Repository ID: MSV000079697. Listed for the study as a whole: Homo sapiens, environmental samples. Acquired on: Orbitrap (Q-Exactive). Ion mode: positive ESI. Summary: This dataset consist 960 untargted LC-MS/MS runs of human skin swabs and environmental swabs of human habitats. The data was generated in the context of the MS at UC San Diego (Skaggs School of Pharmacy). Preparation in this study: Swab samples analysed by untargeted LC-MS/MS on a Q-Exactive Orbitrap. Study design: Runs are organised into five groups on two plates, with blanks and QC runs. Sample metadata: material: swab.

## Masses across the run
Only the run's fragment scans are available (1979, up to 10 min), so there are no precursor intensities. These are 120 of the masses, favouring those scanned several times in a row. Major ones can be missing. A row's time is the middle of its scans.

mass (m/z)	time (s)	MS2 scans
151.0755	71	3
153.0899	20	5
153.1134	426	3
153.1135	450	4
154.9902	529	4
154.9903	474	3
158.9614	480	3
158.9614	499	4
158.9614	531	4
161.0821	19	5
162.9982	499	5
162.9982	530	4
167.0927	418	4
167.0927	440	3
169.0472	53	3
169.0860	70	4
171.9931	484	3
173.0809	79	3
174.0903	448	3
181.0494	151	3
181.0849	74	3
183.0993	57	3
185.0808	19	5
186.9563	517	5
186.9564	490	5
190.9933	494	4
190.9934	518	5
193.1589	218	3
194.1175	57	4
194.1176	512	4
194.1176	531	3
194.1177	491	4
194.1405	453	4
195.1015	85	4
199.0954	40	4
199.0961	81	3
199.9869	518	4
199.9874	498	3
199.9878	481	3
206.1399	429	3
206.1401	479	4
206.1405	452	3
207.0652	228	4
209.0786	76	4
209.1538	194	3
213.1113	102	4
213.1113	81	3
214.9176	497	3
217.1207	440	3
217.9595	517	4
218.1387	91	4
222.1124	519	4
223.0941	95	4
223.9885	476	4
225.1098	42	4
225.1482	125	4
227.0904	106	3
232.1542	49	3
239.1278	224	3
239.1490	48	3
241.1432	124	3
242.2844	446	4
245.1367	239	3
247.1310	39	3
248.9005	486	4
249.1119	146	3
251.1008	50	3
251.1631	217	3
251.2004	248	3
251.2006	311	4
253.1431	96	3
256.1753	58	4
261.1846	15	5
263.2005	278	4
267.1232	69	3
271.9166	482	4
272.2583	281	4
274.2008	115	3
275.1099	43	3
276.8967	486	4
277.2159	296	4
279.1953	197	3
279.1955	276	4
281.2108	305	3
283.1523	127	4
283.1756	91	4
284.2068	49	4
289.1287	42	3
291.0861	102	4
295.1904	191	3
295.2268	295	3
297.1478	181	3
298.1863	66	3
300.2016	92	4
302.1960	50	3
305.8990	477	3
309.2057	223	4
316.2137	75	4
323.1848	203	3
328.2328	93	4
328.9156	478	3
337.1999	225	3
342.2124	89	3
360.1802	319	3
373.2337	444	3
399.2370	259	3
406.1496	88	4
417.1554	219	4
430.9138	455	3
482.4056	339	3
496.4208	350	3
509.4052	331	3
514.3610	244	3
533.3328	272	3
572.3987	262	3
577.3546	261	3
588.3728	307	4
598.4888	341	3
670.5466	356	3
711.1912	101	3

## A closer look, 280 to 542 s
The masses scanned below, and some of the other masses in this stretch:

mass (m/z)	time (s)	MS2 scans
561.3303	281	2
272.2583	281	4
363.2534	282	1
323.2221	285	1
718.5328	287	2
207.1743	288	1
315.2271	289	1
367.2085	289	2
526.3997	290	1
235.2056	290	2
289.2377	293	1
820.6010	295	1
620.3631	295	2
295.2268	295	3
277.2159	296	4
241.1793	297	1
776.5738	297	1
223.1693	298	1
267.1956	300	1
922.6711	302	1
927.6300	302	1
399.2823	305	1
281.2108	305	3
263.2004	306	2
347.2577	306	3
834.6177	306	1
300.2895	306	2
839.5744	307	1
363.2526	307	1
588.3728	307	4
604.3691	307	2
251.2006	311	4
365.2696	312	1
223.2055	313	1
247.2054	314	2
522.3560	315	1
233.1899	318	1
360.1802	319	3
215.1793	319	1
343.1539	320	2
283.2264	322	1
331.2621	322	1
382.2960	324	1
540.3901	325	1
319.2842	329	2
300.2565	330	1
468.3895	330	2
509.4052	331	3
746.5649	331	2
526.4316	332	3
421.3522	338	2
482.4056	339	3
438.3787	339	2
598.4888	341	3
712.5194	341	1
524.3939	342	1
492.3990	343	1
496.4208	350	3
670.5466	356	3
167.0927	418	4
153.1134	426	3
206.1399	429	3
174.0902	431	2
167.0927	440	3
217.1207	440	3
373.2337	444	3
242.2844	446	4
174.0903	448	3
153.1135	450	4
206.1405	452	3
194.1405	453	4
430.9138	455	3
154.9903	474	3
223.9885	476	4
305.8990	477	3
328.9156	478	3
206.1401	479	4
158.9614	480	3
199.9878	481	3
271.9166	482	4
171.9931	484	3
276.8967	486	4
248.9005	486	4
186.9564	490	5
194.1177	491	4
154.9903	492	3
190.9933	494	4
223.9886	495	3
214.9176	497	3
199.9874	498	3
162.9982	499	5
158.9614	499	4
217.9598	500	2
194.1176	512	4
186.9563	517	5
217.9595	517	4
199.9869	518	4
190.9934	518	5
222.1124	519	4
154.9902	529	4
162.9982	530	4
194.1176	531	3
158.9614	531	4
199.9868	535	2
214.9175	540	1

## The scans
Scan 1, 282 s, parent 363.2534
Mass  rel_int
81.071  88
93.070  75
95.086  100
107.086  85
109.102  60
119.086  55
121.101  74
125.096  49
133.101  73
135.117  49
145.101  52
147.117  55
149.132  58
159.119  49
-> Ion formula C22H35O4+; adduct and structure open.
Peak assignments: 81.071 = C6H9+; 93.070 = C7H9+; 95.086 = C7H11+; 107.086 = C8H11+; 109.102 = C8H13+; 119.086 = C9H11+; 121.101 = C9H13+; 133.101 = C10H13+; 135.117 = C10H15+; 145.101 = C11H13+; 147.117 = C11H15+; 149.132 = C11H17+

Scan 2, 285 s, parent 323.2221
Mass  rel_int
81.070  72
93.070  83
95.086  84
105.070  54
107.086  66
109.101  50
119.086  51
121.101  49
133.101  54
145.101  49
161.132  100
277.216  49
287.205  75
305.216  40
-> Ion formula C19H31O4+; adduct and structure open.
Peak assignments: 81.070 = C6H9+; 93.070 = C7H9+; 95.086 = C7H11+; 105.070 = C8H9+; 107.086 = C8H11+; 109.101 = C8H13+; 119.086 = C9H11+; 121.101 = C9H13+; 133.101 = C10H13+; 145.101 = C11H13+; 161.132 = C12H17+; 277.216 = C18H29O2+ (loss of CH2O2)

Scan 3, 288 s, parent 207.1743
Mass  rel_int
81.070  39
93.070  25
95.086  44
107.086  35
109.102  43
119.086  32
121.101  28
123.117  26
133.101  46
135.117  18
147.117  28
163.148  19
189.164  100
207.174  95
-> Ion formula C14H23O+; adduct and structure open.
Peak assignments: 81.070 = C6H9+; 93.070 = C7H9+; 95.086 = C7H11+; 107.086 = C8H11+; 109.102 = C8H13+ (loss of C6H10O); 119.086 = C9H11+ (loss of C5H12O); 121.101 = C9H13+ (loss of C5H10O); 123.117 = C9H15+ (loss of C5H8O); 133.101 = C10H13+ (loss of C4H10O); 135.117 = C10H15+ (loss of C4H8O); 147.117 = C11H15+ (loss of C3H8O); 163.148 = C12H19+ (loss of C2H4O); 189.164 = C14H21+ (loss of H2O); 207.174 = C14H23O+ (precursor)

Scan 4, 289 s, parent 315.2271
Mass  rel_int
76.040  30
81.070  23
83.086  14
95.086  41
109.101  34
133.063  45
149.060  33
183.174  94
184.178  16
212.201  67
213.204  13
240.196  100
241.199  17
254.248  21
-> Ion C16H31N2O4+, likely [M+H]+ of C16H30N2O4; structure open.
Ranked candidates for C16H30N2O4 [M+H]+: 2-[[2-(dodecanoylamino)acetyl]amino]acetic acid, CCCCCCCCCCCC(=O)NCC(=O)NCC(=O)O, p=0.44; other, p=0.56
Peak assignments: 76.040 = C2H6NO2+; 81.070 = C6H9+; 83.086 = C6H11+; 95.086 = C7H11+; 109.101 = C8H13+; 149.060 = C9H9O2+; 183.174 = C12H23O+; 212.201 = C13H26NO+; 240.196 = C14H26NO2+ (loss of C2H5NO2)

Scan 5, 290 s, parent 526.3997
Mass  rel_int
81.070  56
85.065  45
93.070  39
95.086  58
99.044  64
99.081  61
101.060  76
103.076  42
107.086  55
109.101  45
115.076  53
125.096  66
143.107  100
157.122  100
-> Tentative formulas, best first: C30H57NO4P+, score 0.57; C32H52N3O3+, score 0.42. The first would be C30H56NO4P as [M+H]+. Under C30H57NO4P+: fragment formulas: 109.101 C8H13+, 107.086 C8H11+, 99.081 C6H11O+, 95.086 C7H11+, 93.070 C7H9+, 85.065 C5H9O+, 81.070 C6H9+.

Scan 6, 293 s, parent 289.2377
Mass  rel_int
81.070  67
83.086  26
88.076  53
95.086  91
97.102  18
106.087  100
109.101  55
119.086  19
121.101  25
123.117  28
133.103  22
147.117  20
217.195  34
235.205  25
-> Ion C16H33O4+, likely [M+H]+ of C16H32O4; structure open.
Peak assignments: 81.070 = C6H9+; 83.086 = C6H11+; 95.086 = C7H11+; 97.102 = C7H13+; 109.101 = C8H13+; 119.086 = C9H11+; 121.101 = C9H13+; 123.117 = C9H15+; 147.117 = C11H15+; 217.195 = C16H25+; 235.205 = C16H27O+ (loss of 3 H2O)

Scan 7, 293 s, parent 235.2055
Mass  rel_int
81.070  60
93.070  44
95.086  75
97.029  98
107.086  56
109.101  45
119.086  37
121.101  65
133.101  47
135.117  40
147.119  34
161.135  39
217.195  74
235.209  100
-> Neutral losses: H2O to 217.195. Low-mass fragments fit 135.117 C10H15+, 133.101 C10H13+, 121.101 C9H13+, 119.086 C9H11+, 109.101 C8H13+, 107.086 C8H11+, 95.086 C7H11+, 93.070 C7H9+, 81.070 C6H9+.

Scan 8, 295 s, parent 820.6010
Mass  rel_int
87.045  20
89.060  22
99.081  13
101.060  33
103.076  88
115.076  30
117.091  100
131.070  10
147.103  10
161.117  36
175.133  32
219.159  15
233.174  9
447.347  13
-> Ion formula probably C40H86NO15+.
Ranked candidates for C40H82O15 [M+NH4]+: CC(CO)OCC(C)OCC(C)OCC(C)OCC(C)OCC(C)OCC(C)OCC(C)OCC(C)OCC(C)OCC(C)OCC(C)OCCOCCO (in silico), p=0.10; other, p=0.90
Peak assignments: 87.045 = C4H7O2+; 89.060 = C4H9O2+; 99.081 = C6H11O+; 101.060 = C5H9O2+; 103.076 = C5H11O2+; 115.076 = C6H11O2+; 117.091 = C6H13O2+; 131.070 = C6H11O3+; 161.117 = C8H17O3+; 175.133 = C9H19O3+; 219.159 = C11H23O4+; 233.174 = C12H25O4+; 447.347 = C28H47O4+

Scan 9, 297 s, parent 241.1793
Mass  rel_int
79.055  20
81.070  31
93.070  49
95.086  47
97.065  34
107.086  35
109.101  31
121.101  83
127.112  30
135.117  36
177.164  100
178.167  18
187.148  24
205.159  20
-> Ion formula C14H25O3+; adduct and structure open.
Peak assignments: 79.055 = C6H7+; 81.070 = C6H9+; 93.070 = C7H9+; 95.086 = C7H11+; 97.065 = C6H9O+; 107.086 = C8H11+; 109.101 = C8H13+; 121.101 = C9H13+; 127.112 = C8H15O+; 135.117 = C10H15+; 177.164 = C13H21+ (loss of CH2O2 + H2O); 187.148 = C14H19+ (loss of 3 H2O); 205.159 = C14H21O+ (loss of 2 H2O)

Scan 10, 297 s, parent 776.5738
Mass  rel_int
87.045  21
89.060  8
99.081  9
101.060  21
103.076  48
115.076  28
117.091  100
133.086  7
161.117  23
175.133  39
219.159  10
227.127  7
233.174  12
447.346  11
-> Ion C38H82NO14+, likely [M+NH4]+ of C38H78O14; structure open.
Ranked candidates for C38H78O14 [M+NH4]+: CCOCC(O)COC(C)COC(C)COC(C)COC(C)COC(C)COC(C)COC(C)COC(C)COC(C)COC(C)COC(C)CO, p=0.13; CC(O)COC(C)COC(C)COC(C)COC(C)COC(C)COC(C)COC(C)COC(C)COC(C)COC(C)COC(C)COCCO (in silico), p=0.08; CC(CO)OCC(C)OCC(C)OCC(C)OCC(C)OCC(C)OCC(C)OCC(C)OCC(C)OCC(C)OCC(C)OCC(C)OCCO (in silico), p=0.06; other, p=0.73
Peak assignments: 87.045 = C4H7O2+; 89.060 = C4H9O2+; 99.081 = C6H11O+; 101.060 = C5H9O2+; 103.076 = C5H11O2+; 115.076 = C6H11O2+; 117.091 = C6H13O2+; 133.086 = C6H13O3+; 161.117 = C8H17O3+; 175.133 = C9H19O3+; 219.159 = C11H23O4+; 227.127 = C12H19O4+; 233.174 = C12H25O4+

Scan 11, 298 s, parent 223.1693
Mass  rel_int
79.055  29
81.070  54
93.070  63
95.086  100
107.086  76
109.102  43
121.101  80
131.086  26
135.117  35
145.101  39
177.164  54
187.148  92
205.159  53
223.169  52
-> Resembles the [M+H-H2O]+ spectrum of 5-hydroxyculmorin (CC1(C)C(O)CCC2(C)C3C(O)CC2(C)C(O)C31, m/z 237.1849); the precursor differs by -CH2. That gives C14H23O2+. The formula is firmer than the structure.
Peak assignments: 79.055 = C6H7+; 81.070 = C6H9+; 93.070 = C7H9+; 95.086 = C7H11+; 107.086 = C8H11+; 109.102 = C8H13+; 121.101 = C9H13+; 135.117 = C10H15+ (loss of C4H8O2); 145.101 = C11H13+; 177.164 = C13H21+ (loss of CH2O2); 187.148 = C14H19+ (loss of 2 H2O); 205.159 = C14H21O+ (loss of H2O); 223.169 = C14H23O2+ (precursor)

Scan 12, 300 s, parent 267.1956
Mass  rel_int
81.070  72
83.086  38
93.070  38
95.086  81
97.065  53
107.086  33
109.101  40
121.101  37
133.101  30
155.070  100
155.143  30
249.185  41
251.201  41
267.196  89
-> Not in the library, but it fragments like b-Caryophyllene oxide (C=C1CCC2OC2(C)CCC2C1CC2(C)C) offset by +46.0055 = +CH2O2. That gives C16H26O3 ([M+H]+). The link is tentative.
Peak assignments: 81.070 = C6H9+; 83.086 = C6H11+; 93.070 = C7H9+; 95.086 = C7H11+; 97.065 = C6H9O+; 107.086 = C8H11+; 109.101 = C8H13+; 121.101 = C9H13+; 133.101 = C10H13+; 155.070 = C8H11O3+; 249.185 = C16H25O2+ (loss of H2O); 267.196 = C16H27O3+ (precursor)

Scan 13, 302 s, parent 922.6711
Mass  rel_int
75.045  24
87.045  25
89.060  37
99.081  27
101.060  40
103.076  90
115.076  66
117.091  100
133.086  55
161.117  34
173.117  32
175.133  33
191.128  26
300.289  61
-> Low-mass fragments fit 173.117 C9H17O3+, 133.086 C6H13O3+, 117.091 C6H13O2+, 115.076 C6H11O2+, 103.076 C5H11O2+, 101.060 C5H9O2+, 99.081 C6H11O+, 89.060 C4H9O2+, 87.045 C4H7O2+, 75.045 C3H7O2+.

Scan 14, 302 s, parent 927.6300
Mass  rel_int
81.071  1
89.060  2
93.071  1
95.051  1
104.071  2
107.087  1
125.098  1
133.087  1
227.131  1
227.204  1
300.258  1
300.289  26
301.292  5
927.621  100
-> Low-mass fragments fit 104.071 C4H10NO2+, 89.060 C4H9O2+.

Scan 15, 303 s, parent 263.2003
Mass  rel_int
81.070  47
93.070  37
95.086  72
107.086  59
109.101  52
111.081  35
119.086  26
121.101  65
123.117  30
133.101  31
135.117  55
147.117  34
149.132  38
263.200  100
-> Level 3: related to the [M+H]+ ion of b-Caryophyllene oxide, C=C1CCC2OC2(C)CCC2C1CC2(C)C, with +C2H2O (+42.0106 Da). So [M+H]+ of C17H26O2. Most simply an acetyl group added, position undetermined. The scaffold is a hypothesis.
Peak assignments: 81.070 = C6H9+; 93.070 = C7H9+; 95.086 = C7H11+; 107.086 = C8H11+; 109.101 = C8H13+; 111.081 = C7H11O+; 119.086 = C9H11+; 121.101 = C9H13+; 123.117 = C9H15+; 133.101 = C10H13+; 135.117 = C10H15+; 147.117 = C11H15+; 149.132 = C11H17+; 263.200 = C17H27O2+ (precursor)

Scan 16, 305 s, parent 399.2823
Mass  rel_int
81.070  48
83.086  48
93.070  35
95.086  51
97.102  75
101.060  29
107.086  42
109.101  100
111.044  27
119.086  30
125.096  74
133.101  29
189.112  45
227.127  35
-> Low-mass fragments fit 133.101 C10H13+, 119.086 C9H11+, 111.044 C6H7O2+, 109.101 C8H13+, 107.086 C8H11+, 101.060 C5H9O2+, 97.102 C7H13+, 95.086 C7H11+, 93.070 C7H9+, 83.086 C6H11+, 81.070 C6H9+.

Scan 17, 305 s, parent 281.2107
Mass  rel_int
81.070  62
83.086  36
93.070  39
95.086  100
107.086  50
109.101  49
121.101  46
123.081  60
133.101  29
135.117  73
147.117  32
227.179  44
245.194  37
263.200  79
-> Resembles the [M+H-2H2O]+ spectrum of FA 18:2;O3 (m/z 293.2111); the precursor differs by -C. That gives C17H29O3+. The scaffold is a hypothesis.
Peak assignments: 81.070 = C6H9+; 83.086 = C6H11+; 93.070 = C7H9+; 95.086 = C7H11+; 107.086 = C8H11+; 109.101 = C8H13+; 121.101 = C9H13+; 133.101 = C10H13+; 135.117 = C10H15+; 147.117 = C11H15+; 227.179 = C17H23+ (loss of 3 H2O); 263.200 = C17H27O2+ (loss of H2O)

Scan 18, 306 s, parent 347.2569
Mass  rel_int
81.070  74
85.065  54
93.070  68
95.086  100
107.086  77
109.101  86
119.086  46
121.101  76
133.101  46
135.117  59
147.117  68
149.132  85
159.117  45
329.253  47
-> Ion formula C22H35O3+; adduct and structure open.
Peak assignments: 81.070 = C6H9+; 85.065 = C5H9O+; 93.070 = C7H9+; 95.086 = C7H11+; 107.086 = C8H11+; 109.101 = C8H13+; 119.086 = C9H11+; 121.101 = C9H13+; 133.101 = C10H13+; 135.117 = C10H15+; 147.117 = C11H15+; 149.132 = C11H17+; 159.117 = C12H15+

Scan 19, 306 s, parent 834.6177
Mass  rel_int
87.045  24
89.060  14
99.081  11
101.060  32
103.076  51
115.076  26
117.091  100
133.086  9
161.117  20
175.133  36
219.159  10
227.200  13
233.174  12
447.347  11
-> Ion formula probably C41H88NO15+.
Ranked candidates for C41H84O15 [M+NH4]+: CCOCC(O)COC(C)COC(C)COC(C)COC(C)COC(C)COC(C)COC(C)COC(C)COC(C)COC(C)COC(C)COC(C)CO, p=0.09; CC(O)COC(C)COC(C)COC(C)COC(C)COC(C)COC(C)COC(C)COC(C)COC(C)COC(C)COC(C)COC(C)COCCO (in silico), p=0.09; other, p=0.82
Peak assignments: 87.045 = C4H7O2+; 89.060 = C4H9O2+; 99.081 = C6H11O+; 101.060 = C5H9O2+; 103.076 = C5H11O2+; 115.076 = C6H11O2+; 117.091 = C6H13O2+; 133.086 = C6H13O3+; 161.117 = C8H17O3+; 175.133 = C9H19O3+; 219.159 = C11H23O4+; 227.200 = C14H27O2+; 233.174 = C12H25O4+; 447.347 = C28H47O4+

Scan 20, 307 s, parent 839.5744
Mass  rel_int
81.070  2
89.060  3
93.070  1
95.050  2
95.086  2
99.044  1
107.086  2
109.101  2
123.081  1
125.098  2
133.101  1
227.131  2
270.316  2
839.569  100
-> Low-mass fragments fit 133.101 C10H13+, 109.101 C8H13+, 107.086 C8H11+, 99.044 C5H7O2+, 95.086 C7H11+, 95.050 C6H7O+, 93.070 C7H9+, 89.060 C4H9O2+, 81.070 C6H9+.

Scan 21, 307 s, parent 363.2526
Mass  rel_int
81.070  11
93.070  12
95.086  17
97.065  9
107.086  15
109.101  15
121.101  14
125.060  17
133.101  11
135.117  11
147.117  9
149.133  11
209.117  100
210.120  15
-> Ion formula C22H35O4+; adduct and structure open.
Peak assignments: 81.070 = C6H9+; 93.070 = C7H9+; 95.086 = C7H11+; 97.065 = C6H9O+; 107.086 = C8H11+; 109.101 = C8H13+; 121.101 = C9H13+; 125.060 = C7H9O2+; 133.101 = C10H13+; 135.117 = C10H15+; 147.117 = C11H15+; 149.133 = C11H17+; 209.117 = C12H17O3+

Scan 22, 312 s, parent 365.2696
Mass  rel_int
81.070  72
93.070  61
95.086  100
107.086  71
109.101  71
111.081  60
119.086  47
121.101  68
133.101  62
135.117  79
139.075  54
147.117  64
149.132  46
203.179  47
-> Ion C22H37O4+, likely [M+H]+ of C22H36O4; structure open.
Peak assignments: 81.070 = C6H9+; 93.070 = C7H9+; 95.086 = C7H11+; 107.086 = C8H11+; 109.101 = C8H13+; 111.081 = C7H11O+; 119.086 = C9H11+; 121.101 = C9H13+; 133.101 = C10H13+; 135.117 = C10H15+; 139.075 = C8H11O2+; 147.117 = C11H15+; 149.132 = C11H17+; 203.179 = C15H23+

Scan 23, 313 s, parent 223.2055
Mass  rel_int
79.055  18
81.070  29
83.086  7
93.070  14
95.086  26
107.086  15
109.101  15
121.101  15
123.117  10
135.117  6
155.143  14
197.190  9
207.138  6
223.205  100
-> Ion formula C15H27O+; adduct and structure open.
Peak assignments: 79.055 = C6H7+; 81.070 = C6H9+; 83.086 = C6H11+; 93.070 = C7H9+; 95.086 = C7H11+; 107.086 = C8H11+; 109.101 = C8H13+; 121.101 = C9H13+; 123.117 = C9H15+; 135.117 = C10H15+ (loss of C5H12O); 155.143 = C10H19O+ (loss of C5H8); 197.190 = C13H25O+ (loss of C2H2); 223.205 = C15H27O+ (precursor)

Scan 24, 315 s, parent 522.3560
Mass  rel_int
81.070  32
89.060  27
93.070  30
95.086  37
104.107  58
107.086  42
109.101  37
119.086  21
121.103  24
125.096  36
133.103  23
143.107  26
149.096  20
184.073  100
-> [M+H]+ of LPC 18:1, C26H52NO7P (rule-based lipid annotation).
Peak assignments: 81.070 = C6H9+; 93.070 = C7H9+; 95.086 = C7H11+; 104.107 = C5H14NO+; 107.086 = C8H11+; 109.101 = C8H13+; 119.086 = C9H11+; 143.107 = C8H15O2+; 149.096 = C10H13O+; 184.073 = C5H15NO4P+

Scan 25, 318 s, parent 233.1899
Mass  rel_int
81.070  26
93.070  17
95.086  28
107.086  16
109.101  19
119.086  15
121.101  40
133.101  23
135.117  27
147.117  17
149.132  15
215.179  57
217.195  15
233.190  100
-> Ion formula C16H25O+; adduct and structure open.
Peak assignments: 81.070 = C6H9+; 93.070 = C7H9+; 95.086 = C7H11+; 107.086 = C8H11+; 109.101 = C8H13+; 119.086 = C9H11+; 121.101 = C9H13+; 133.101 = C10H13+; 135.117 = C10H15+ (loss of C6H10O); 147.117 = C11H15+ (loss of C5H10O); 149.132 = C11H17+ (loss of C5H8O); 215.179 = C16H23+ (loss of H2O); 233.190 = C16H25O+ (precursor)

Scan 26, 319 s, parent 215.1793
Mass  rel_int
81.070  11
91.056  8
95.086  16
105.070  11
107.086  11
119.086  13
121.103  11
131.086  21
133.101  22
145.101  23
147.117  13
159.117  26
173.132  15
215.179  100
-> Ion formula C16H23+; adduct and structure open.
Peak assignments: 81.070 = C6H9+; 95.086 = C7H11+; 105.070 = C8H9+; 107.086 = C8H11+; 119.086 = C9H11+ (loss of C7H12); 131.086 = C10H11+ (loss of C6H12); 133.101 = C10H13+ (loss of C6H10); 145.101 = C11H13+ (loss of C5H10); 147.117 = C11H15+ (loss of C5H8); 159.117 = C12H15+ (loss of C4H8); 173.132 = C13H17+ (loss of C3H6); 215.179 = C16H23+ (precursor)

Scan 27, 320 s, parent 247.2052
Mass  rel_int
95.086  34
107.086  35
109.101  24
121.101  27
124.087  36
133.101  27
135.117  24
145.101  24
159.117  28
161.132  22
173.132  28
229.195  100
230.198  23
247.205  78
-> Ion formula C17H27O+; adduct and structure open.
Peak assignments: 95.086 = C7H11+; 107.086 = C8H11+; 109.101 = C8H13+; 121.101 = C9H13+; 133.101 = C10H13+; 135.117 = C10H15+; 145.101 = C11H13+; 159.117 = C12H15+ (loss of C5H12O); 161.132 = C12H17+ (loss of C5H10O); 173.132 = C13H17+ (loss of C4H10O); 229.195 = C17H25+ (loss of H2O); 247.205 = C17H27O+ (precursor)

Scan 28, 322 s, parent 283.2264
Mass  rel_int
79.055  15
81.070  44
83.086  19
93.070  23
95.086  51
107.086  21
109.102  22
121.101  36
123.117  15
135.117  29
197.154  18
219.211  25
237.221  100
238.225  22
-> Level 3: related to the [M+H-2H2O]+ ion of bempedoic acid, CC(C)(CCCCCC(O)CCCCCC(C)(C)C(=O)O)C(=O)O, with -C2H2 (-26.0157 Da). That gives C17H31O3+. Treat the relationship as a lead only.
Peak assignments: 79.055 = C6H7+; 81.070 = C6H9+; 83.086 = C6H11+; 93.070 = C7H9+; 95.086 = C7H11+; 107.086 = C8H11+; 109.102 = C8H13+; 121.101 = C9H13+; 123.117 = C9H15+; 135.117 = C10H15+; 219.211 = C16H27+ (loss of CH2O2 + H2O); 237.221 = C16H29O+ (loss of CH2O2)

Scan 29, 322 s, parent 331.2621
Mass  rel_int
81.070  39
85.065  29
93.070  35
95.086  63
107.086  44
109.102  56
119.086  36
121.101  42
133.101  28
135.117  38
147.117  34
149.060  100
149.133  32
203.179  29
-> Ion formula C22H35O2+; adduct and structure open.
Peak assignments: 81.070 = C6H9+; 85.065 = C5H9O+; 93.070 = C7H9+; 95.086 = C7H11+; 107.086 = C8H11+; 109.102 = C8H13+; 119.086 = C9H11+; 121.101 = C9H13+; 133.101 = C10H13+; 135.117 = C10H15+; 147.117 = C11H15+; 149.060 = C9H9O2+; 149.133 = C11H17+; 203.179 = C15H23+

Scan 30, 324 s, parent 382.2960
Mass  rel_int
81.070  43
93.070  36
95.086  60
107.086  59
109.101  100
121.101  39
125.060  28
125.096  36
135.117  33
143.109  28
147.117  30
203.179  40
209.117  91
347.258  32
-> Ion formula probably C22H40NO4+.
Peak assignments: 81.070 = C6H9+; 93.070 = C7H9+; 95.086 = C7H11+; 107.086 = C8H11+; 109.101 = C8H13+; 121.101 = C9H13+; 125.060 = C7H9O2+; 135.117 = C10H15+; 147.117 = C11H15+; 203.179 = C15H23+; 209.117 = C12H17O3+; 347.258 = C22H35O3+ (loss of H2O + NH3)

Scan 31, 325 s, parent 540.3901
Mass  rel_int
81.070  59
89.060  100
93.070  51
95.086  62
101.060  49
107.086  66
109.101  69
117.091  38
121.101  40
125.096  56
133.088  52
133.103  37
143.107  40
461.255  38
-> Tentative formulas, best first: C30H54NO7+, score 0.66. Under C30H54NO7+: fragments: 143.107 C8H15O2+, 121.101 C9H13+, 117.091 C6H13O2+, 109.101 C8H13+, 107.086 C8H11+, 101.060 C5H9O2+, 95.086 C7H11+, 93.070 C7H9+, 81.070 C6H9+.

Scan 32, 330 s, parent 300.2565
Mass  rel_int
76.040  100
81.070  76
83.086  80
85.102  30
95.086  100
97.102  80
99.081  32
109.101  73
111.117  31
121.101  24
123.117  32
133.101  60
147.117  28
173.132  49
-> Low-mass fragments fit 99.081 C6H11O+, 97.102 C7H13+, 95.086 C7H11+, 85.102 C6H13+, 83.086 C6H11+, 81.070 C6H9+, 76.040 C2H6NO2+.

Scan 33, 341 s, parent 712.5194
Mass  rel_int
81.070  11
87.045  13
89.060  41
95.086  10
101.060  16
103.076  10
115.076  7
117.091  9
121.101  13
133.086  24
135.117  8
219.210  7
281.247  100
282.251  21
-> Tentatively CCCCCCCCC(=O)OCCOCCOCCOCCOCCOCCOCCOCCOCCOC(=O)CCCCCCCC or a related isomer (C36H70O12, [M+NH4]+). A better scan would help confirm this.
Ranked candidates for C36H70O12 [M+NH4]+: CCCCCCCCC(=O)OCCOCCOCCOCCOCCOCCOCCOCCOCCOC(=O)CCCCCCCC, p=0.32; CCCCCCCCCC(=O)OCCOCCOCCOCCOCCOCCOCCOCCOCCOC(=O)CCCCCCC, p=0.07; other, p=0.61
Peak assignments: 81.070 = C6H9+; 87.045 = C4H7O2+; 89.060 = C4H9O2+; 95.086 = C7H11+; 101.060 = C5H9O2+; 103.076 = C5H11O2+; 115.076 = C6H11O2+; 117.091 = C6H13O2+; 121.101 = C9H13+; 133.086 = C6H13O3+; 135.117 = C10H15+; 219.210 = C16H27+; 281.247 = C18H33O2+

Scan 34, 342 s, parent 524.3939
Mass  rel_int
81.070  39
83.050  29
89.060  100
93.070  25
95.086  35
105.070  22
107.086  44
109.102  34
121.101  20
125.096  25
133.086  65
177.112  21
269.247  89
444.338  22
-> Ion formula probably C30H54NO6+.
Peak assignments: 81.070 = C6H9+; 83.050 = C5H7O+; 93.070 = C7H9+; 95.086 = C7H11+; 105.070 = C8H9+; 107.086 = C8H11+; 109.102 = C8H13+; 121.101 = C9H13+; 269.247 = C17H33O2+

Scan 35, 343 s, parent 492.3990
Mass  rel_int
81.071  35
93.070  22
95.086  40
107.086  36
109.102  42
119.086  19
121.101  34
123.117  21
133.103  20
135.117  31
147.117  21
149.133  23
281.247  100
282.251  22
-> Low-mass fragments fit 149.133 C11H17+, 147.117 C11H15+, 135.117 C10H15+, 123.117 C9H15+, 121.101 C9H13+, 119.086 C9H11+, 109.102 C8H13+, 107.086 C8H11+, 95.086 C7H11+, 93.070 C7H9+, 81.071 C6H9+.

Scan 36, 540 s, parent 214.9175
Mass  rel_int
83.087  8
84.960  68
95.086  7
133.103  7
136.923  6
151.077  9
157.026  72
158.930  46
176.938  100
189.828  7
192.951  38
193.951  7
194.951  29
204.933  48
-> Reads as inorganic or metal-containing ion.

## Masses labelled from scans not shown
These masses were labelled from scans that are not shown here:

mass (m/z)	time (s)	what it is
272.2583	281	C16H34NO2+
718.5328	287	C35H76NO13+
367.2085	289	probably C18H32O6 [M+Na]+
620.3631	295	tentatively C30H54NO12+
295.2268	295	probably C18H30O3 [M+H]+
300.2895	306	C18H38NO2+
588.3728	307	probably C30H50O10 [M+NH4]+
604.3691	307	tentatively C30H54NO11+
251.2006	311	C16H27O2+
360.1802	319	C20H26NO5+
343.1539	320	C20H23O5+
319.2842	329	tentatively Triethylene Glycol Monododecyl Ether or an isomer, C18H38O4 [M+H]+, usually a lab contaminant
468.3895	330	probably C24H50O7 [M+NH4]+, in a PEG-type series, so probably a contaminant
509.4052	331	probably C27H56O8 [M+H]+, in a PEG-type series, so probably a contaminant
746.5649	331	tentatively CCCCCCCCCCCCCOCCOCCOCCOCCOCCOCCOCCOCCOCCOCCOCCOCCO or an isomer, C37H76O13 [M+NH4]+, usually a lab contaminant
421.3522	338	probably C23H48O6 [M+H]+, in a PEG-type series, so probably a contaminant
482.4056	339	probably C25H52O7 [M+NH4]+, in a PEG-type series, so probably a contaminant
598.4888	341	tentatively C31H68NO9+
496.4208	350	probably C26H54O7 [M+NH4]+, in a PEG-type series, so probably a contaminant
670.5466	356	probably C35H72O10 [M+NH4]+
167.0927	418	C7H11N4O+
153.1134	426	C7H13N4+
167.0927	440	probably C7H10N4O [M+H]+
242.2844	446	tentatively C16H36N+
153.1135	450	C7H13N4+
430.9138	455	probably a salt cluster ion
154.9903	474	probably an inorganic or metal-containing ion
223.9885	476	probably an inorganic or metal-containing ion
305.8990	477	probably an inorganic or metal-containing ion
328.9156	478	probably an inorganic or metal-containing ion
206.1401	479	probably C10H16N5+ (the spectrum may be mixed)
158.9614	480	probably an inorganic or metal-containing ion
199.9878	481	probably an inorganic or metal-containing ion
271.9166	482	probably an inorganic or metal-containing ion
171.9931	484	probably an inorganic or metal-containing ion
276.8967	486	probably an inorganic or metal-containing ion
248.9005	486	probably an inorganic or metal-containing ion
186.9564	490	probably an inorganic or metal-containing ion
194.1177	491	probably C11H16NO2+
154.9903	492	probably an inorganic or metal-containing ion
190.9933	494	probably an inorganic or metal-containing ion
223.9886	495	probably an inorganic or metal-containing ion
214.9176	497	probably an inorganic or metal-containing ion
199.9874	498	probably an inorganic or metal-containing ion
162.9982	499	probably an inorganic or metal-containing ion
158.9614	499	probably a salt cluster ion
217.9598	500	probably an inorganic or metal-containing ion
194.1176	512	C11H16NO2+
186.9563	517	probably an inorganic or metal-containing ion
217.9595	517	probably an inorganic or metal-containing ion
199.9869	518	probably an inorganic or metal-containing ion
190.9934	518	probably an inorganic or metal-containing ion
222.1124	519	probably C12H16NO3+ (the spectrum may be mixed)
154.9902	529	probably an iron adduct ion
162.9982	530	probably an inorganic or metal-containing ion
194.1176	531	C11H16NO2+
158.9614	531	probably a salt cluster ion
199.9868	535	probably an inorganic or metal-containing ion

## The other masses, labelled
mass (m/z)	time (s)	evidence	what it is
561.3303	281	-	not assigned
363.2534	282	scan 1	C22H35O4+
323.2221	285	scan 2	C19H31O4+
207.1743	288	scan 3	C14H23O+
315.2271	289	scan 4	probably C16H30N2O4 [M+H]+
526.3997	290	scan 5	not assigned
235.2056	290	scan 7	not assigned
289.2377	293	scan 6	probably C16H32O4 [M+H]+
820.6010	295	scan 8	tentatively C40H86NO15+
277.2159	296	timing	probably [M+H-H2O]+ of the molecule that gives 295.2268 (C18H30O3)
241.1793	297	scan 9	C14H25O3+
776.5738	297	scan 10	probably C38H78O14 [M+NH4]+
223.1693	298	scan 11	C14H23O2+
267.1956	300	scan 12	probably C16H26O3 [M+H]+
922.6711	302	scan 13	not assigned
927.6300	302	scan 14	not assigned
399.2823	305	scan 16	not assigned
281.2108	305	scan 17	C17H29O3+
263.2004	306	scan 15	probably C17H26O2 [M+H]+
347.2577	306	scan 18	C22H35O3+
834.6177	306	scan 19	tentatively C41H88NO15+
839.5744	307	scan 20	not assigned
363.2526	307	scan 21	C22H35O4+
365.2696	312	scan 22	probably C22H36O4 [M+H]+
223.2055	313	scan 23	C15H27O+
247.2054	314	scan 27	C17H27O+
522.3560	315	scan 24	LPC 18:1, C26H52NO7P [M+H]+
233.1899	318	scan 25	C16H25O+
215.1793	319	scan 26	C16H23+
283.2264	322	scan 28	C17H31O3+
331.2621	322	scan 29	C22H35O2+
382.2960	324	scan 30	tentatively C22H40NO4+
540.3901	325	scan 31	not assigned
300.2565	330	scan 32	not assigned
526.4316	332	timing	probably [M+NH4]+ of the molecule that gives 509.4052 (C27H56O8), in a PEG-type series, so probably a contaminant
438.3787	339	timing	probably [M+NH4]+ of the molecule that gives 421.3522 (C23H48O6), in a PEG-type series, so probably a contaminant
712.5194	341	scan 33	tentatively CCCCCCCCC(=O)OCCOCCOCCOCCOCCOCCOCCOCCOCCOC(=O)CCCCCCCC or an isomer, C36H70O12 [M+NH4]+, usually a lab contaminant
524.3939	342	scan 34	tentatively C30H54NO6+
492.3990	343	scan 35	not assigned
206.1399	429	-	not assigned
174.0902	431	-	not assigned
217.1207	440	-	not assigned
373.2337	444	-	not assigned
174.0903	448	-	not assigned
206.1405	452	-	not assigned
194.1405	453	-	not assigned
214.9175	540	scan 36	probably an inorganic or metal-containing ion

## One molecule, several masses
- At 295 s, 2 masses probably come from one molecule, C18H30O3: 295.2268 [M+H]+ and 277.2159 [M+H-H2O]+.
- At 331 s, 2 masses probably come from one molecule, C27H56O8, in a PEG-type series, so probably a contaminant: 509.4052 [M+H]+ and 526.4316 [M+NH4]+.
- At 338 s, 2 masses probably come from one molecule, C23H48O6, in a PEG-type series, so probably a contaminant: 421.3522 [M+H]+ and 438.3787 [M+NH4]+.